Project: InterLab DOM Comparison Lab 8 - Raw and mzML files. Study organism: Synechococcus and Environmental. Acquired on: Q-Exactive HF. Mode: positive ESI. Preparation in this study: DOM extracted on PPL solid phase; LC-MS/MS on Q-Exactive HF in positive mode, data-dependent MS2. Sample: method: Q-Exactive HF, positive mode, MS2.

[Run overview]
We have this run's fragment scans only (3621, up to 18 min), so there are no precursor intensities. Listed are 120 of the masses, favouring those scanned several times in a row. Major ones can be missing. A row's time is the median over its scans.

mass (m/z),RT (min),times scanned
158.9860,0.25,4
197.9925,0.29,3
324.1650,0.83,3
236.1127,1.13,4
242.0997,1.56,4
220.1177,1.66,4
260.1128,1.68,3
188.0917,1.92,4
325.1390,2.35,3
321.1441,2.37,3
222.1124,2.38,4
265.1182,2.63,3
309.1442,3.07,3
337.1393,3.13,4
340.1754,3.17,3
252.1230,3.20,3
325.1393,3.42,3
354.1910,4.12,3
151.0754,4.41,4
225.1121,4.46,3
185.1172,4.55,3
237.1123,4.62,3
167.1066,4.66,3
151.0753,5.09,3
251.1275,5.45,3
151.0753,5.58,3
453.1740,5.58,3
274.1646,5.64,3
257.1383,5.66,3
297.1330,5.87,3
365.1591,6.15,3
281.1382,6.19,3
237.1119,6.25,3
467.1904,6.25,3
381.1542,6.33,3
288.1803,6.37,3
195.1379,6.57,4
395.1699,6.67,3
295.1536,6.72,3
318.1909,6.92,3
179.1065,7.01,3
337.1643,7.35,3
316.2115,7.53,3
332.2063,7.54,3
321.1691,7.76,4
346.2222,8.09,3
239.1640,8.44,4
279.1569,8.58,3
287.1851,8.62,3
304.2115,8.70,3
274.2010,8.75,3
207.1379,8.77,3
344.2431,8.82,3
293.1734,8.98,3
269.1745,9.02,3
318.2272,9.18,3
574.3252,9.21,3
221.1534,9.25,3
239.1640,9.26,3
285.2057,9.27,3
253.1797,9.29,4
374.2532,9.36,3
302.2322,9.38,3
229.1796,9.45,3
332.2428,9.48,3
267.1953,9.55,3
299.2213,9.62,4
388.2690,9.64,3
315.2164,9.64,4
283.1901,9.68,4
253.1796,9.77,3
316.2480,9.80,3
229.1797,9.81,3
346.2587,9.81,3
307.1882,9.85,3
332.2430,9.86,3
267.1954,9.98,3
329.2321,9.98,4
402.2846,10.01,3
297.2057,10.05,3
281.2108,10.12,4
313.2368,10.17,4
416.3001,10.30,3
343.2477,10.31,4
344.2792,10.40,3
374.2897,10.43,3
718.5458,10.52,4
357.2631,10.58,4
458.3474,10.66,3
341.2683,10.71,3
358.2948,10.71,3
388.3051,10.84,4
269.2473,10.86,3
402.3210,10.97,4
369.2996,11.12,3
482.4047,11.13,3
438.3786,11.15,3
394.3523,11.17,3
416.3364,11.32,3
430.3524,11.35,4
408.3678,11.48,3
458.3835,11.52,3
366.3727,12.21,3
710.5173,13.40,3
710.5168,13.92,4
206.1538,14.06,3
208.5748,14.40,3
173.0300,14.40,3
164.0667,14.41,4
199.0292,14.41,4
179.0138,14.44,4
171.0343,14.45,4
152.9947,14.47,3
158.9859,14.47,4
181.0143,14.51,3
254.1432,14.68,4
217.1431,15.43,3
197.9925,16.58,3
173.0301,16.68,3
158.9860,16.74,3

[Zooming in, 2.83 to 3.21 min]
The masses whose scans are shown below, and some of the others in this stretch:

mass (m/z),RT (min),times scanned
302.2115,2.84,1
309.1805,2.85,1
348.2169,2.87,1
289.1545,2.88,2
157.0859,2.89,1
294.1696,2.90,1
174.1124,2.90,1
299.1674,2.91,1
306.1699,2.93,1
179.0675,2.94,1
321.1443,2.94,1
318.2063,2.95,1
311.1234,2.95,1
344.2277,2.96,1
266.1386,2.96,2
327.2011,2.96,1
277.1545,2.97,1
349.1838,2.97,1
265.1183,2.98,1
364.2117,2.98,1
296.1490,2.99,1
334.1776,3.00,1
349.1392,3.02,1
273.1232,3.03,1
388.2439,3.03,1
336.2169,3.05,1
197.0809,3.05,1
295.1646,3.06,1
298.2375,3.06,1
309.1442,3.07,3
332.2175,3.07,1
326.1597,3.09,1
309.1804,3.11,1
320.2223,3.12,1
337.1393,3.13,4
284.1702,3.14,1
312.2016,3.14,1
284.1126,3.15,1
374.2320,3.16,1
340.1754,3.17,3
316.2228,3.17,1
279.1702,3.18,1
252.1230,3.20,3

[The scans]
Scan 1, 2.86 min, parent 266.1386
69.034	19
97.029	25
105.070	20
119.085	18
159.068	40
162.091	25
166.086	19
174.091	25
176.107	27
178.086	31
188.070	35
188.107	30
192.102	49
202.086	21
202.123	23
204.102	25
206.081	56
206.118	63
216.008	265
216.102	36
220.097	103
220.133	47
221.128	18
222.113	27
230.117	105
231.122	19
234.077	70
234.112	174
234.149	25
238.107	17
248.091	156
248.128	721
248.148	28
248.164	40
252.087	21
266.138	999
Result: Ion formula C14H20NO4+; adduct and structure open.
Peaks: 178.086 = C10H12NO2+ loss of C4H8O2; 188.107 = C12H14NO+ loss of C2H6O3; 192.102 = C11H14NO2+ loss of C3H6O2; 206.081 = C11H12NO3+ loss of C3H8O; 206.118 = C12H16NO2+ loss of C2H4O2; 216.102 = C13H14NO2+; 220.097 = C12H14NO3+ loss of C2H6O; 220.133 = C13H18NO2+ loss of CH2O2; 230.117 = C14H16NO2+ loss of 2 H2O; 234.112 = C13H16NO3+ loss of CH4O; 248.128 = C14H18NO3+ loss of H2O; 266.138 = precursor

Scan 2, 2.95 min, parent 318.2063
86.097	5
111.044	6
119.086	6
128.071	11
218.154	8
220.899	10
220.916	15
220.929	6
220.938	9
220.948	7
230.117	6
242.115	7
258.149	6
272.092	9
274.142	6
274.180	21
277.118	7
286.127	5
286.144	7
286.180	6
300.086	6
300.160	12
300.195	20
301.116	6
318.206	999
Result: Ion formula C19H28NO3+; adduct and structure open.

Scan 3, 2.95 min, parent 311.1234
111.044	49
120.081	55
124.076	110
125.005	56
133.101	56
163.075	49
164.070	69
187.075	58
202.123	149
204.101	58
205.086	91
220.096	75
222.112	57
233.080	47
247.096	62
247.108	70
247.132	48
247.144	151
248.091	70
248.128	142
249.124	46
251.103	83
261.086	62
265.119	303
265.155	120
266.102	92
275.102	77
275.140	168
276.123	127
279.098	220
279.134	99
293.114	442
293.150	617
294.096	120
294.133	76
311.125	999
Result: Tentative composition C14H19N2O6+.

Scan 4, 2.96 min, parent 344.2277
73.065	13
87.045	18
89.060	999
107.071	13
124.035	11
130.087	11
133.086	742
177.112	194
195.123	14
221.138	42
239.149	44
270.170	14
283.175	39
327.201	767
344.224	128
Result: [M+NH4]+ of C14H30O8: heptaethylene glycol, OCCOCCOCCOCCOCCOCCOCCO. Class: Organooxygen compounds.
Peaks: 89.060 = C4H9O2+ from *CCOCCO; 133.086 = C6H13O3+ from *CCOCCOCCO; 177.112 = C8H17O4+ from *CCOCCOCCOCCO; 239.149 = C10H23O6+ from *OCCOCCOCCOCCOCCO; 327.201 = C14H31O8+ loss of NH3
Possible structures for C14H30O8 [M+NH4]+ (probability): heptaethylene glycol, OCCOCCOCCOCCOCCOCCOCCO: 0.96; something else: 0.04

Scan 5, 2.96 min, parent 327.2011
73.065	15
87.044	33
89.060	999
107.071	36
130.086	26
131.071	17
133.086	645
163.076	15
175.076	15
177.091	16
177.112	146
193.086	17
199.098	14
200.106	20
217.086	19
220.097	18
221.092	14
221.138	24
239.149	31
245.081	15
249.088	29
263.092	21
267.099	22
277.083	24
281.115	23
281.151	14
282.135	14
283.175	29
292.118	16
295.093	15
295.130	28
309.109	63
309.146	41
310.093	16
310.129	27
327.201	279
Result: Comes out with scan 4, and together they fit one molecule, C14H30O8, as [M+NH4]+ there and [M+H]+ here. Tentatively heptaethylene glycol, OCCOCCOCCOCCOCCOCCOCCO or a related isomer (C14H30O8, [M+H]+).
Peaks: 89.060 = C4H9O2+; 133.086 = C6H13O3+; 177.112 = C8H17O4+; 327.201 = precursor
Possible structures for C14H30O8 [M+H]+ (probability): heptaethylene glycol, OCCOCCOCCOCCOCCOCCOCCO: 0.14; something else: 0.86

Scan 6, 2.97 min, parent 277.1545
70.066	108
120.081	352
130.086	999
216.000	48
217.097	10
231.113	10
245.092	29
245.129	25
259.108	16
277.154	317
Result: Ion formula C15H21N2O3+; adduct and structure open. Class: Carboxylic acids and derivatives.
Peaks: 70.066 = C4H8N+; 120.081 = C8H10N+; 130.086 = C6H12NO2+; 277.154 = precursor

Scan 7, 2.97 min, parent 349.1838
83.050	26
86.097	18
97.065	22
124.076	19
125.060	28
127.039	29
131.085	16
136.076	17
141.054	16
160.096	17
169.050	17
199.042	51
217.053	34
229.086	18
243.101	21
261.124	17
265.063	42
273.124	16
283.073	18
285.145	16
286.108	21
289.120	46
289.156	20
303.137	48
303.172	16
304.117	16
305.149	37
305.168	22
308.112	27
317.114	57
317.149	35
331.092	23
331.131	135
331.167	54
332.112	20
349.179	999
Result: Elutes with scan 4, and the two masses fit one molecule, C14H30O8, as [M+NH4]+ there and [M+Na]+ here. Without that clue: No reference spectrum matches. No confident formula. Fragments with one fitting formula: 141.054 C7H9O3+, 136.076 C8H10NO+, 131.085 C10H11+, 127.039 C6H7O3+, 125.060 C7H9O2+, 124.076 C7H10NO+, 97.065 C6H9O+, 86.097 C5H12N+, 83.050 C5H7O+.

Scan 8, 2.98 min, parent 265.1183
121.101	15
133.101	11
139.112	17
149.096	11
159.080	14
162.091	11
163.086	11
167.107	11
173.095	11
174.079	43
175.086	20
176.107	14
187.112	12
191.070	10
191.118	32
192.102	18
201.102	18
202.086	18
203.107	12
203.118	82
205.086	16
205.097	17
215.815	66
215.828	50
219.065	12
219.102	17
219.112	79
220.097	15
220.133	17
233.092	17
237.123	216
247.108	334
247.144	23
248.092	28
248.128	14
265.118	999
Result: Ion formula C13H17N2O4+; adduct and structure open.
Peaks: 121.101 = C9H13+; 139.112 = C9H15O+; 159.080 = C11H11O+; 174.079 = C10H10N2O+•; 175.086 = C10H11N2O+ loss of C3H6O3; 176.107 = C11H14NO+ loss of C2H3NO3; 191.118 = C11H15N2O+ loss of C2H2O3; 192.102 = C11H14NO2+ loss of C2H3NO2; 201.102 = C12H13N2O+ loss of CH2O2 + H2O; 202.086 = C12H12NO2+ loss of CH5NO2; 203.118 = C12H15N2O+ loss of CH2O3; 205.086 = C12H13O3+ loss of CH4N2O; 205.097 = C11H13N2O2+ loss of C2H4O2; 219.112 = C12H15N2O2+ loss of CH2O2; 220.097 = C12H14NO3+ loss of CH3NO; 233.092 = C12H13N2O3+ loss of CH4O; 237.123 = C12H17N2O3+ loss of CO; 247.108 = C13H15N2O3+ loss of H2O; 248.092 = C13H14NO4+ loss of NH3; 265.118 = precursor

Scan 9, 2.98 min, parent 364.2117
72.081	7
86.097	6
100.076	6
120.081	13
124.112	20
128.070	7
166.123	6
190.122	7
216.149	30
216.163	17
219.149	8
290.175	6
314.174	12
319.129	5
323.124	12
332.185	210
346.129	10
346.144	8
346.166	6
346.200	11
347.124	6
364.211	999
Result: Ion C20H30NO5+, likely [M+H]+ of C20H29NO5; structure open.
Peaks: 120.081 = C8H10N+; 124.112 = C8H14N+; 332.185 = C19H26NO4+ loss of CH4O; 364.211 = precursor

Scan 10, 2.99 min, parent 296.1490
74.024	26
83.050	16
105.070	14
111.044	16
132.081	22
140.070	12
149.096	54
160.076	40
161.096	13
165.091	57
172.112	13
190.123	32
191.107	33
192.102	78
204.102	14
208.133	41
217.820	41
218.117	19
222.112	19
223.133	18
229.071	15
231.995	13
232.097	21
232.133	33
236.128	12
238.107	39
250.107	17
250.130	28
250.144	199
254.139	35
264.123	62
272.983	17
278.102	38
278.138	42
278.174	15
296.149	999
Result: Ion C15H22NO5+, likely [M+H]+ of C15H21NO5; structure open.
Peaks: 74.024 = C2H4NO2+; 83.050 = C5H7O+; 105.070 = C8H9+; 111.044 = C6H7O2+; 132.081 = C9H10N+; 140.070 = C7H10NO2+; 149.096 = C10H13O+; 160.076 = C10H10NO+; 161.096 = C11H13O+; 165.091 = C10H13O2+; 172.112 = C12H14N+; 190.123 = C12H16NO+; 191.107 = C12H15O2+; 192.102 = C11H14NO2+; 204.102 = C12H14NO2+ loss of C3H8O3; 208.133 = C12H18NO2+ loss of C3H4O3; 218.117 = C13H16NO2+ loss of C2H6O3; 222.112 = C12H16NO3+ loss of C3H6O2; 223.133 = C13H19O3+ loss of C2H3NO2; 232.097 = C13H14NO3+; 232.133 = C14H18NO2+ loss of CH2O2 + H2O; 236.128 = C13H18NO3+ loss of C2H4O2; 238.107 = C12H16NO4+ loss of C3H6O; 250.107 = C13H16NO4+ loss of C2H6O; 250.144 = C14H20NO3+ loss of CH2O2; 254.139 = C13H20NO4+ loss of C2H2O; 264.123 = C14H18NO4+ loss of CH4O; 296.149 = precursor

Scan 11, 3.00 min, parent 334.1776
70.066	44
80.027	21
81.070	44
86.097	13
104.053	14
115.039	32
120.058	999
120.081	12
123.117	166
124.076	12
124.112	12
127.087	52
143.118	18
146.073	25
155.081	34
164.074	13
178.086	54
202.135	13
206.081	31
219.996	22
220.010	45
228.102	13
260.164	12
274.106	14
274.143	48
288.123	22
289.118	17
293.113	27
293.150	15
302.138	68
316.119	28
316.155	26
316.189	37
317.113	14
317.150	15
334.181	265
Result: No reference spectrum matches. Formula candidates: C15H29NO5P+, score 0.60. Assuming C15H29NO5P+: fragment formulas: 178.086 C10H12NO2+, 123.117 C9H15+, 81.070 C6H9+, 70.066 C4H8N+.

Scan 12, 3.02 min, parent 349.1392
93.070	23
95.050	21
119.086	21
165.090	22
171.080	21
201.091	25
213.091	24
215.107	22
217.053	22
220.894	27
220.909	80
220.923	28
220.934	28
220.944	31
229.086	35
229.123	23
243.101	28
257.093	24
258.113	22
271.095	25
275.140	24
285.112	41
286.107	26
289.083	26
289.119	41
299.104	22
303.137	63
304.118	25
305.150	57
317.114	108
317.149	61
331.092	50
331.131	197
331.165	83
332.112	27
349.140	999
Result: Ion C17H21N2O6+, likely [M+H]+ of C17H20N2O6; structure open.

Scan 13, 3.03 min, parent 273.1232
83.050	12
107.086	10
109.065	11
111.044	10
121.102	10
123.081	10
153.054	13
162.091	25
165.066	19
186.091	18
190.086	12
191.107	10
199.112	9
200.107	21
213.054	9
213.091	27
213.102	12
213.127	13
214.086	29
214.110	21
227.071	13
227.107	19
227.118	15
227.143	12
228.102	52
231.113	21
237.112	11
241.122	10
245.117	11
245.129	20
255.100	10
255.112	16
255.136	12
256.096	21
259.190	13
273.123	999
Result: Ion C15H17N2O3+, likely [M+H]+ of C15H16N2O3; structure open.
Peaks: 83.050 = C5H7O+; 107.086 = C8H11+; 109.065 = C7H9O+; 111.044 = C6H7O2+; 121.102 = C9H13+; 123.081 = C8H11O+; 153.054 = C8H9O3+; 162.091 = C10H12NO+; 165.066 = C8H9N2O2+; 186.091 = C12H12NO+ loss of C3H5NO2; 190.086 = C11H12NO2+ loss of C4H5NO; 191.107 = C12H15O2+ loss of C3H2N2O; 199.112 = C14H15O+ loss of CH2N2O2; 200.107 = C13H14NO+ loss of C2H3NO2; 213.054 = C13H9O3+ loss of C2H8N2; 213.091 = C14H13O2+ loss of CH4N2O; 213.102 = C13H13N2O+ loss of C2H4O2; 214.086 = C13H12NO2+ loss of C2H5NO; 214.110 = C13H14N2O+•; 227.071 = C14H11O3+ loss of CH6N2; 227.118 = C14H15N2O+ loss of CH2O2; 228.102 = C14H14NO2+ loss of CH3NO; 231.113 = C13H15N2O2+ loss of C2H2O; 245.129 = C14H17N2O2+ loss of CO; 255.112 = C15H15N2O2+ loss of H2O; 273.123 = precursor

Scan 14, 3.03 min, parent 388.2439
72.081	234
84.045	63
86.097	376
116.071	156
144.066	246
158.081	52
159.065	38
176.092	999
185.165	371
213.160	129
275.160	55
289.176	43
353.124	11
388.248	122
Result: Ion C18H34N3O6+, likely [M+H]+ of C18H33N3O6; structure open. Class: Polypeptides.
Peaks: 72.081 = C4H10N+; 84.045 = C4H6NO+; 86.097 = C5H12N+; 116.071 = C5H10NO2+; 144.066 = C6H10NO3+; 158.081 = C7H12NO3+; 176.092 = C7H14NO4+; 185.165 = C10H21N2O+; 213.160 = C11H21N2O2+; 275.160 = C12H23N2O5+; 289.176 = C13H25N2O5+ loss of C5H9NO; 388.248 = precursor

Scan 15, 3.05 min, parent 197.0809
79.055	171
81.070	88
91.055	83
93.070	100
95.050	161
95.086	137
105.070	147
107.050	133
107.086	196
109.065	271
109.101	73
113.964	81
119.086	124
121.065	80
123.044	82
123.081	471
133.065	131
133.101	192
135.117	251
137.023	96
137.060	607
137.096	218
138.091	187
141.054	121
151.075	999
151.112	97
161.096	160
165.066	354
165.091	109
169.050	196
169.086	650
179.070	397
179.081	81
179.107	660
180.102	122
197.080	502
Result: Ion formula C10H13O4+; adduct and structure open.
Peaks: 79.055 = C6H7+; 81.070 = C6H9+; 91.055 = C7H7+; 93.070 = C7H9+; 95.050 = C6H7O+; 95.086 = C7H11+; 105.070 = C8H9+ loss of C2H4O4; 107.050 = C7H7O+ loss of C3H6O3; 107.086 = C8H11+ loss of C2H2O4; 109.065 = C7H9O+ loss of C3H4O3; 109.101 = C8H13+ loss of C2O4; 119.086 = C9H11+ loss of CH2O4; 121.065 = C8H9O+ loss of C2H4O3; 123.044 = C7H7O2+ loss of C3H6O2; 123.081 = C8H11O+ loss of C2H2O3; 133.065 = C9H9O+ loss of CH2O2 + H2O; 137.023 = C7H5O3+ loss of C3H8O; 137.060 = C8H9O2+ loss of C2H4O2; 141.054 = C7H9O3+ loss of C3H4O; 151.075 = C9H11O2+ loss of CH2O2; 169.050 = C8H9O4+ loss of C2H4; 169.086 = C9H13O3+ loss of CO; 179.070 = C10H11O3+ loss of H2O; 197.080 = precursor

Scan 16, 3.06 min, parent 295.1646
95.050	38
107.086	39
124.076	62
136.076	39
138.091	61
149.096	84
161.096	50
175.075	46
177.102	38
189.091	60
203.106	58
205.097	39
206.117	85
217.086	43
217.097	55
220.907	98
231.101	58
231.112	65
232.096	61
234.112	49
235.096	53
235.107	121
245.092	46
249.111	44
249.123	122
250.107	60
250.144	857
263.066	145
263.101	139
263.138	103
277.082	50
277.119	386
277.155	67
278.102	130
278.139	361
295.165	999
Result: Tentative composition C15H23N2O4+.
Peaks: 95.050 = C6H7O+; 107.086 = C8H11+; 124.076 = C7H10NO+; 136.076 = C8H10NO+; 138.091 = C8H12NO+; 149.096 = C10H13O+; 161.096 = C11H13O+; 175.075 = C11H11O2+; 177.102 = C10H13N2O+; 189.091 = C12H13O2+; 203.106 = C13H15O2+ loss of C2H8N2O2; 205.097 = C11H13N2O2+ loss of C4H10O2; 206.117 = C12H16NO2+ loss of C3H7NO2; 217.086 = C13H13O3+; 217.097 = C12H13N2O2+; 231.112 = C13H15N2O2+; 235.107 = C12H15N2O3+ loss of C3H8O; 249.123 = C13H17N2O3+ loss of C2H6O; 250.144 = C14H20NO3+ loss of CH3NO; 277.155 = C15H21N2O3+ loss of H2O; 278.139 = C15H20NO4+ loss of NH3; 295.165 = precursor

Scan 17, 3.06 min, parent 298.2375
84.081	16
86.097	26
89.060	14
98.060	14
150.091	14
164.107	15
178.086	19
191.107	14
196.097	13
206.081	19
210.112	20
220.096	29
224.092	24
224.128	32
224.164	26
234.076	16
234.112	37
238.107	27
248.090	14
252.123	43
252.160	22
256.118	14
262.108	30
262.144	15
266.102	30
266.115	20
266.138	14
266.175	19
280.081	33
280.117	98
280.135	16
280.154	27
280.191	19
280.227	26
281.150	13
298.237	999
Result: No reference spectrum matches. No confident formula. Mass differences fit H2O to 280.227. Fragments with one fitting formula: 98.060 C5H8NO+, 89.060 C4H9O2+, 86.097 C5H12N+, 84.081 C5H10N+. Commonly read as 86.097 (leucine or isoleucine immonium), 84.081 (lysine or pipecolate immonium), though other structures fit.

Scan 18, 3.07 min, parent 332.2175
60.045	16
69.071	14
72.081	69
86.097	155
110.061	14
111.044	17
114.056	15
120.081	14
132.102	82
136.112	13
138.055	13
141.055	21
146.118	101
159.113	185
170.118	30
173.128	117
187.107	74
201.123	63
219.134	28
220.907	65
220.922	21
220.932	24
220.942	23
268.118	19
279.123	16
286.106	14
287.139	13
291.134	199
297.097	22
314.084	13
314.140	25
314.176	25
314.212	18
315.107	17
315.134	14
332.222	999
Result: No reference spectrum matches. No confident formula. Fragments with one fitting formula: 173.128 C8H17N2O2+, 170.118 C9H16NO2+, 159.113 C7H15N2O2+, 146.118 C7H16NO2+, 141.055 C7H9O3+, 136.112 C9H14N+, 132.102 C6H14NO2+, 120.081 C8H10N+, 114.056 C5H8NO2+, 111.044 C6H7O2+, 110.061 C6H8NO+, 86.097 C5H12N+, 72.081 C4H10N+. Commonly read as 86.097 (leucine or isoleucine immonium), though other structures fit.

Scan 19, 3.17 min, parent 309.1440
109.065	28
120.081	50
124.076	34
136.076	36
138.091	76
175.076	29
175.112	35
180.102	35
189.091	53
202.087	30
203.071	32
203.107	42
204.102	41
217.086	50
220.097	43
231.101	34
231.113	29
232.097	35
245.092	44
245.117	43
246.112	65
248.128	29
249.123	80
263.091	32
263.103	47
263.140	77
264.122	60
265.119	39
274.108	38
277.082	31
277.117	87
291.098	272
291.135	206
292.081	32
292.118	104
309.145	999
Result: Tentative composition C15H21N2O5+.
Peaks: 109.065 = C7H9O+; 120.081 = C8H10N+; 124.076 = C7H10NO+; 136.076 = C8H10NO+; 138.091 = C8H12NO+; 175.076 = C11H11O2+; 175.112 = C12H15O+; 180.102 = C10H14NO2+; 189.091 = C12H13O2+; 202.087 = C12H12NO2+; 203.071 = C12H11O3+; 203.107 = C13H15O2+; 204.102 = C12H14NO2+; 217.086 = C13H13O3+ loss of C2H8N2O2; 220.097 = C12H14NO3+ loss of C3H7NO2; 231.101 = C14H15O3+ loss of CH6N2O2; 231.113 = C13H15N2O2+ loss of C2H6O3; 232.097 = C13H14NO3+ loss of C2H7NO2; 245.092 = C13H13N2O3+; 246.112 = C14H16NO3+ loss of CH5NO2; 248.128 = C14H18NO3+ loss of CH3NO2; 249.123 = C13H17N2O3+ loss of C2H4O2; 263.103 = C13H15N2O4+ loss of C2H6O; 263.140 = C14H19N2O3+ loss of CH2O2; 265.119 = C13H17N2O4+ loss of C2H4O; 274.108 = C15H16NO4+ loss of H2O + NH3; 291.135 = C15H19N2O4+ loss of H2O; 292.118 = C15H18NO5+ loss of NH3; 309.145 = precursor

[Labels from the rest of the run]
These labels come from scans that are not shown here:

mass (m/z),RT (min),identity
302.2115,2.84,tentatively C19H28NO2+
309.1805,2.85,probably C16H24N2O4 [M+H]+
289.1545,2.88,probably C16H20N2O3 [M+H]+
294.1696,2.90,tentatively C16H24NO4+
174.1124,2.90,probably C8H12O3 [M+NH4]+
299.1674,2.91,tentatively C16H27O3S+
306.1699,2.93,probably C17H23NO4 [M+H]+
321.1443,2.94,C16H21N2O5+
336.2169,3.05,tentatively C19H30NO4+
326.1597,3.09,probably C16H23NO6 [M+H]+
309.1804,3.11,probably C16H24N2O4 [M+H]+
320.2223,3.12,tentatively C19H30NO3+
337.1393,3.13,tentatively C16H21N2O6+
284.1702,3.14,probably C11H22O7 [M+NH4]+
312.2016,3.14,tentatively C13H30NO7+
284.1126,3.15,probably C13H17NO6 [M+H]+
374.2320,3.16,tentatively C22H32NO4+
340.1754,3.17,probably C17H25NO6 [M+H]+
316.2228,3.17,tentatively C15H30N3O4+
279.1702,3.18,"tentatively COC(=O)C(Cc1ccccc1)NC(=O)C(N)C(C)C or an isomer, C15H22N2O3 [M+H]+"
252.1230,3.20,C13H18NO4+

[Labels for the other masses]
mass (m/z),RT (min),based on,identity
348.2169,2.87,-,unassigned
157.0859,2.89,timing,probably [M+H]+ of the molecule that gives 174.1124 (C8H12O3)
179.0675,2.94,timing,probably [M+Na]+ of the molecule that gives 174.1124 (C8H12O3)
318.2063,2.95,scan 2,probably C19H28NO3+
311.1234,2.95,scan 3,tentatively C14H19N2O6+
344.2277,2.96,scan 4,"heptaethylene glycol, C14H30O8 [M+NH4]+, usually a lab contaminant"
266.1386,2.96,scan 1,C14H20NO4+
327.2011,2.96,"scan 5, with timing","probably [M+H]+ of the molecule that gives 344.2277 (heptaethylene glycol), usually a lab contaminant"
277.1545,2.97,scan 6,C15H21N2O3+
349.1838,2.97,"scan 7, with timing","probably [M+Na]+ of the molecule that gives 344.2277 (heptaethylene glycol), usually a lab contaminant"
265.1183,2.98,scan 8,C13H17N2O4+
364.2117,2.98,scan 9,probably C20H29NO5 [M+H]+
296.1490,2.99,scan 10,probably C15H21NO5 [M+H]+
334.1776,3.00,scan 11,unassigned
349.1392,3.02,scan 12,probably C17H20N2O6 [M+H]+
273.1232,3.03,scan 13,probably C15H16N2O3 [M+H]+
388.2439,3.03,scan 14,probably C18H33N3O6 [M+H]+
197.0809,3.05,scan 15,C10H13O4+
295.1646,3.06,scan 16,tentatively C15H23N2O4+
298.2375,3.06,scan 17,unassigned
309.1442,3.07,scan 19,tentatively C15H21N2O5+
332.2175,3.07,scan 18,unassigned

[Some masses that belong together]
- At 2.90 min, 3 masses probably come from one molecule, C8H12O3: 174.1124 [M+NH4]+, 157.0859 [M+H]+ and 179.0675 [M+Na]+.
- At 2.96 min, 3 masses probably come from one molecule, heptaethylene glycol (C14H30O8), usually a lab contaminant: 344.2277 [M+NH4]+, 327.2011 [M+H]+ and 349.1838 [M+Na]+.